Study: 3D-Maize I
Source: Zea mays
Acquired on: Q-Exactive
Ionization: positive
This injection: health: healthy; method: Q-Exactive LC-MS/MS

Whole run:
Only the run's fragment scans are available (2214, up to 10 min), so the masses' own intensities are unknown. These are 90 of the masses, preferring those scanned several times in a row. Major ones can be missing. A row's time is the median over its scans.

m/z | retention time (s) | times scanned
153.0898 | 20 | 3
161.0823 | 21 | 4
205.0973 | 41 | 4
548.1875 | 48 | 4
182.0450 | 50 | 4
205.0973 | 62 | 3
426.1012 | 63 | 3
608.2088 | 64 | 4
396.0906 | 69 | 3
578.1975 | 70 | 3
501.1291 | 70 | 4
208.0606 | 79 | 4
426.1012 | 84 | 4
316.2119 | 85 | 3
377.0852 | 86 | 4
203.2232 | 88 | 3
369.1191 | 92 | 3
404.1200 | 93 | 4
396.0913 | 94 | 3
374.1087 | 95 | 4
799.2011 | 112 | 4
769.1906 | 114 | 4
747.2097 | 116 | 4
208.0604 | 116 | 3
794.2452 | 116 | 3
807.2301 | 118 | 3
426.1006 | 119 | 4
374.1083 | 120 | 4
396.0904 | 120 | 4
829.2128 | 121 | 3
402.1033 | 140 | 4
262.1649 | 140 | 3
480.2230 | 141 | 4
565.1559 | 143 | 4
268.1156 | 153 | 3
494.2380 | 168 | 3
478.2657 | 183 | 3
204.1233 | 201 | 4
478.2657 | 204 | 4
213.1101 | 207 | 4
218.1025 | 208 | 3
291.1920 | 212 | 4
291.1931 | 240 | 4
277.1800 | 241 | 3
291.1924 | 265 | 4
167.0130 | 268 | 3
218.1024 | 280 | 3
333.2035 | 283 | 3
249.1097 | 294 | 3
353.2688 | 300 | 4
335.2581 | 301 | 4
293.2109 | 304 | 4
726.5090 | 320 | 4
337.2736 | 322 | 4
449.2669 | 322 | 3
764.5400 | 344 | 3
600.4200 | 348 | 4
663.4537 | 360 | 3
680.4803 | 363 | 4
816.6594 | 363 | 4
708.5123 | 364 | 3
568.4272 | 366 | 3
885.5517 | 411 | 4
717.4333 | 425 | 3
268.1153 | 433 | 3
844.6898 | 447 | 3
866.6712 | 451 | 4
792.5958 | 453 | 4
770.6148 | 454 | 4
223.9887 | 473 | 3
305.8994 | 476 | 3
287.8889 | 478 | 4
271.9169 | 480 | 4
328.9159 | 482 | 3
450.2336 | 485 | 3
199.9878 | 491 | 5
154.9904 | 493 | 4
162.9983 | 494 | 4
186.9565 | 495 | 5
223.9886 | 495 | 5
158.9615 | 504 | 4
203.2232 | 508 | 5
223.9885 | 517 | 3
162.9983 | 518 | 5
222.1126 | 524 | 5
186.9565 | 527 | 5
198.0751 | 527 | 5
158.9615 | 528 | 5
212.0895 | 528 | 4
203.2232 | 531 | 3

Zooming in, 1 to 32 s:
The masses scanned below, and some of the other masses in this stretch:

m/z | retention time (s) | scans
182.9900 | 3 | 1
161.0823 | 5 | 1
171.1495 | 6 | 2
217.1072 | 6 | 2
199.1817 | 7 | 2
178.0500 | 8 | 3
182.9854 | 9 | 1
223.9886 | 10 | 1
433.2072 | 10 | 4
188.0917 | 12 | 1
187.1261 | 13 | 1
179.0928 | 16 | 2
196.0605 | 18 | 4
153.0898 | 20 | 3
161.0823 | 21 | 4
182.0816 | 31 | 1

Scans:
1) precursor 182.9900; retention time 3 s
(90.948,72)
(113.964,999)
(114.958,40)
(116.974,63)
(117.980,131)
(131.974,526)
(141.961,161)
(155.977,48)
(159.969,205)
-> Reads as inorganic or metal-containing ion. Estimated probability 0.80.

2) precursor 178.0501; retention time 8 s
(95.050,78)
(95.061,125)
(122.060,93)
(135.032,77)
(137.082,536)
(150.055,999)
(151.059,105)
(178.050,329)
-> Tentative composition C9H8NO3+. Estimated probability 0.89.
Possible structures (probability): 5-Methoxyisatin, COc1ccc2c(c1)C(=O)C(=O)N2 as [M+H]+ (9%); 2-Hydroxy-7-methoxy-2H-1,4-benzoxazin-3(4H)-one, COc1ccc2c(c1)OC(O)C(=O)N2 as [M+H-H2O]+ (9%); something else (82%)
Peak formulas, by exact mass: 178.050 C9H8NO3+ (precursor); 150.055 C8H8NO2+ (loss of CO); 122.060 C7H8NO+ (loss of C2O2); 95.050 C6H7O+ (loss of C3HNO2)

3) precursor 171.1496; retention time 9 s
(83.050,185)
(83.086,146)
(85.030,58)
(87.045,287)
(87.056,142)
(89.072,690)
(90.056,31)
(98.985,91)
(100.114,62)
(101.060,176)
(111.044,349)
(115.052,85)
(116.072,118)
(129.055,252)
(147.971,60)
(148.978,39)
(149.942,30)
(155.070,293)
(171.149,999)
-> Tentative composition C9H19N2O+.

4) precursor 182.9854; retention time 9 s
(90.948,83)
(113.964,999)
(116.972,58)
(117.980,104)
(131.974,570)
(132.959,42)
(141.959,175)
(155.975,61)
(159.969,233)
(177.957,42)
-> Reads as inorganic or metal-containing ion. Estimated probability 0.80.

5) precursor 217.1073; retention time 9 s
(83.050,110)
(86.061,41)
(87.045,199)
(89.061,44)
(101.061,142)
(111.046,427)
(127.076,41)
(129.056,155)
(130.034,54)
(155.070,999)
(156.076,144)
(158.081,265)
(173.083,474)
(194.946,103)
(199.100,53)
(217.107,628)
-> Tentative composition C9H14N4NaO+. A better scan would help confirm this.

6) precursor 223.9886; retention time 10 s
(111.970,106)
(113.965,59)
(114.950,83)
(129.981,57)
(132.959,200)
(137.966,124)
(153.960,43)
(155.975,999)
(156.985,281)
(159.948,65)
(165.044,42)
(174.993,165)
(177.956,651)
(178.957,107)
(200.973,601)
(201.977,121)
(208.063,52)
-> Reads as inorganic or metal-containing ion. Estimated probability 0.80.

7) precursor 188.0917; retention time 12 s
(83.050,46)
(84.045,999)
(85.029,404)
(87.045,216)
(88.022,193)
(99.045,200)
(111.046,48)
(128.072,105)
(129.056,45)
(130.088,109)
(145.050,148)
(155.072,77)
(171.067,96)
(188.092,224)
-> Ion formula C8H14NO4+; adduct and structure open. Estimated probability 0.98.
Peak formulas, by exact mass: 188.092 C8H14NO4+ (precursor); 145.050 C6H9O4+ (loss of C2H5N); 129.056 C6H9O3+ (loss of C2H5NO); 99.045 C5H7O2+ (loss of C3H7NO2); 87.045 C4H7O2+; 85.029 C4H5O2+; 84.045 C4H6NO+; 83.050 C5H7O+

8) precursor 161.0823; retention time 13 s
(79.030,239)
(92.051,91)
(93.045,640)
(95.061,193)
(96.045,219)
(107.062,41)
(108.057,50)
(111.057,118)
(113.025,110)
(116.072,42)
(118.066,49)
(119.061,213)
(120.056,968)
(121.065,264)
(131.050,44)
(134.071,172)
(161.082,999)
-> Ion formula C8H9N4+; adduct and structure open. Estimated probability 1.00.
Peak formulas, by exact mass: 161.082 C8H9N4+ (precursor); 134.071 C7H8N3+ (loss of HCN); 120.056 C6H6N3+ (loss of C2H3N); 119.061 C7H7N2+ (loss of CH2N2); 108.057 C5H6N3+ (loss of C3H3N); 107.062 C6H7N2+ (loss of C2H2N2); 95.061 C5H7N2+ (loss of C3H2N2); 93.045 C5H5N2+ (loss of C3H4N2); 79.030 C4H3N2+ (loss of C4H6N2)

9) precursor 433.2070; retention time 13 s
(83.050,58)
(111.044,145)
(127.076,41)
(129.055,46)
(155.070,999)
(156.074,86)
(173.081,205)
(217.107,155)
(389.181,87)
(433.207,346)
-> Tentatively 1,4,7,14,17,20-hexaoxacyclohexacosane-8,13,21,26-tetrone, O=C1CCCCC(=O)OCCOCCOC(=O)CCCCC(=O)OCCOCCO1 (C20H32O10, [M+H]+). Estimated probability 0.67. Class: Carboxylic acids and derivatives.
Possible structures for C20H32O10 [M+H]+ (probability): 1,4,7,14,17,20-hexaoxacyclohexacosane-8,13,21,26-tetrone, O=C1CCCCC(=O)OCCOCCOC(=O)CCCCC(=O)OCCOCCO1 (67%); something else (33%)
Peak formulas, by exact mass: 433.207 C20H33O10+ (precursor); 389.181 C18H29O9+ (loss of C2H4O); 217.107 C10H17O5+; 173.081 C8H13O4+; 155.070 C8H11O3+; 129.055 C6H9O3+; 127.076 C7H11O2+; 111.044 C6H7O2+; 83.050 C5H7O+

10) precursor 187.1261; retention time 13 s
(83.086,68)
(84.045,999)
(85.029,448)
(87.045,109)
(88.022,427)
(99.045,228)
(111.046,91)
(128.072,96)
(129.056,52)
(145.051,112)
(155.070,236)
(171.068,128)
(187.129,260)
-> Tentative composition C9H19N2S+. The call may need more than this one scan. Some main peaks are unassigned, so the spectrum may be mixed.

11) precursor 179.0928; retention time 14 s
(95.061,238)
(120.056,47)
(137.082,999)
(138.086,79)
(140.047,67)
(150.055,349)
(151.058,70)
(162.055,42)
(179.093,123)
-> Tentative composition C8H11N4O+. Estimated probability 0.71.
Peak formulas, by exact mass: 179.093 C8H11N4O+ (precursor); 150.055 C6H6N4O+•; 137.082 C6H9N4+ (loss of C2H2O); 120.056 C6H6N3+ (loss of C2H5NO); 95.061 C5H7N2+ (loss of C3H4N2O)

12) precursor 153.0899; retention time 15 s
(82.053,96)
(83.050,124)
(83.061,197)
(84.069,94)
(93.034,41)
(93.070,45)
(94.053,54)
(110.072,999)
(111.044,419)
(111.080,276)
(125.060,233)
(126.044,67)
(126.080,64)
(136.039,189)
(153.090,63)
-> Tentative composition C9H13O2+.

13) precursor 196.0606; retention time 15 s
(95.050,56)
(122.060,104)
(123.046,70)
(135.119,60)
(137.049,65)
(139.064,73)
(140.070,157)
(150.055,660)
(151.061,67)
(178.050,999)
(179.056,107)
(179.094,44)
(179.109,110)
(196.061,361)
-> C9H10NO4+; most likely C9H9NO4 as [M+H]+. No structure assigned. Estimated probability 0.92.
Possible structures for C9H9NO4 [M+H]+ (probability): 2-Hydroxy-7-methoxy-2H-1,4-benzoxazin-3(4H)-one, COc1ccc2c(c1)OC(O)C(=O)N2 (37%); something else (63%)
Peak formulas, by exact mass: 196.061 C9H10NO4+ (precursor); 178.050 C9H8NO3+ (loss of H2O); 150.055 C8H8NO2+ (loss of CH2O2); 140.070 C7H10NO2+ (loss of C2O2); 122.060 C7H8NO+ (loss of C2H2O3)

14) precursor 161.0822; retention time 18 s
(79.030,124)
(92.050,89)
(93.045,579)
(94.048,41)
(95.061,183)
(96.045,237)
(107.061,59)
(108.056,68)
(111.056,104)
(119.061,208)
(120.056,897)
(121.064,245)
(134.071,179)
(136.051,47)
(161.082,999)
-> Ion formula C8H9N4+; adduct and structure open. Estimated probability 1.00.
Peak formulas, by exact mass: 161.082 C8H9N4+ (precursor); 134.071 C7H8N3+ (loss of HCN); 121.064 C6H7N3+•; 120.056 C6H6N3+ (loss of C2H3N); 119.061 C7H7N2+ (loss of CH2N2); 108.056 C5H6N3+ (loss of C3H3N); 107.061 C6H7N2+ (loss of C2H2N2); 95.061 C5H7N2+ (loss of C3H2N2); 93.045 C5H5N2+ (loss of C3H4N2); 92.050 C6H6N+ (loss of C2H3N3); 79.030 C4H3N2+ (loss of C4H6N2)

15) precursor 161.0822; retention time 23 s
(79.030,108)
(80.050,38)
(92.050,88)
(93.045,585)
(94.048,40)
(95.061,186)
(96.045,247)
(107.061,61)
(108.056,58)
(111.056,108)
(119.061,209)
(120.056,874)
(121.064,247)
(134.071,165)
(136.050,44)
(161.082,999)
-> Ion formula C8H9N4+; adduct and structure open. Estimated probability 1.00.
Peak formulas, by exact mass: 161.082 C8H9N4+ (precursor); 134.071 C7H8N3+ (loss of HCN); 121.064 C6H7N3+•; 120.056 C6H6N3+ (loss of C2H3N); 119.061 C7H7N2+ (loss of CH2N2); 108.056 C5H6N3+ (loss of C3H3N); 107.061 C6H7N2+ (loss of C2H2N2); 95.061 C5H7N2+ (loss of C3H2N2); 93.045 C5H5N2+ (loss of C3H4N2); 92.050 C6H6N+ (loss of C2H3N3); 80.050 C5H6N+ (loss of C3H3N3); 79.030 C4H3N2+ (loss of C4H6N2)

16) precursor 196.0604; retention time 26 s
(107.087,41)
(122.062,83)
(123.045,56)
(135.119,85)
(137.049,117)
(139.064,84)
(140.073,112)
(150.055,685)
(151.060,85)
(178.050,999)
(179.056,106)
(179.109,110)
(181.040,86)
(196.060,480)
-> C9H10NO4+; most likely C9H9NO4 as [M+H]+. No structure assigned. Estimated probability 0.92.
Possible structures for C9H9NO4 [M+H]+ (probability): 2-Hydroxy-7-methoxy-2H-1,4-benzoxazin-3(4H)-one, COc1ccc2c(c1)OC(O)C(=O)N2 (37%); something else (63%)
Peak formulas, by exact mass: 196.060 C9H10NO4+ (precursor); 178.050 C9H8NO3+ (loss of H2O); 150.055 C8H8NO2+ (loss of CH2O2); 123.045 C7H7O2+ (loss of C2H3NO2)

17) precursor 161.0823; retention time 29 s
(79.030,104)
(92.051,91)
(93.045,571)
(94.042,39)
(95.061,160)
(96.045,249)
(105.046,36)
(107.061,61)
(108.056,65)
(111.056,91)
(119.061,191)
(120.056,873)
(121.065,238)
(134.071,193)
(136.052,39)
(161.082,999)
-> Ion formula C8H9N4+; adduct and structure open. Estimated probability 1.00.
Peak formulas, by exact mass: 161.082 C8H9N4+ (precursor); 134.071 C7H8N3+ (loss of HCN); 121.065 C6H7N3+•; 120.056 C6H6N3+ (loss of C2H3N); 119.061 C7H7N2+ (loss of CH2N2); 108.056 C5H6N3+ (loss of C3H3N); 107.061 C6H7N2+ (loss of C2H2N2); 95.061 C5H7N2+ (loss of C3H2N2); 93.045 C5H5N2+ (loss of C3H4N2); 79.030 C4H3N2+ (loss of C4H6N2)

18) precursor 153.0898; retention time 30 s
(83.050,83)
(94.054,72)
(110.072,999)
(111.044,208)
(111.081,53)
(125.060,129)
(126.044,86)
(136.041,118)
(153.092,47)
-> C9H13O2+; most likely C9H12O2 as [M+H]+. No structure assigned.

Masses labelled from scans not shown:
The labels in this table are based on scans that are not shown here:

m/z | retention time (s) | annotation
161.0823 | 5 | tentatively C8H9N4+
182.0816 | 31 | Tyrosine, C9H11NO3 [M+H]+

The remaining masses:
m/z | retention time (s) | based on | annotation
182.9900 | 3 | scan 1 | probably an inorganic or metal-containing ion
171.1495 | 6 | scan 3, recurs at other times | tentatively C9H19N2O+ (perhaps background, or a peak's tail)
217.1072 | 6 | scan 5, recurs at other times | tentatively C9H14N4NaO+ (perhaps background, or a peak's tail)
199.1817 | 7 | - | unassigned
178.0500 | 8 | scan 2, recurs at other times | tentatively C9H8NO3+ (perhaps background, or a peak's tail)
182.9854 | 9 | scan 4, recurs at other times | probably an inorganic or metal-containing ion (perhaps background, or a peak's tail)
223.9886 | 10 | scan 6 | probably an inorganic or metal-containing ion
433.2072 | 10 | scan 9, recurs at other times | tentatively 1,4,7,14,17,20-hexaoxacyclohexacosane-8,13,21,26-tetrone, C20H32O10 [M+H]+, usually a lab contaminant (perhaps background, or a peak's tail)
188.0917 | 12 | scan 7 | C8H14NO4+
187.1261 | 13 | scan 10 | tentatively C9H19N2S+ (the spectrum may be mixed)
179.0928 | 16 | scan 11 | tentatively C8H11N4O+
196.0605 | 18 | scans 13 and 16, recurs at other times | probably C9H9NO4 [M+H]+ (perhaps background, or a peak's tail)
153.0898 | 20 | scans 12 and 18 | probably C9H12O2 [M+H]+
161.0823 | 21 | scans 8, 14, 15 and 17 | C8H9N4+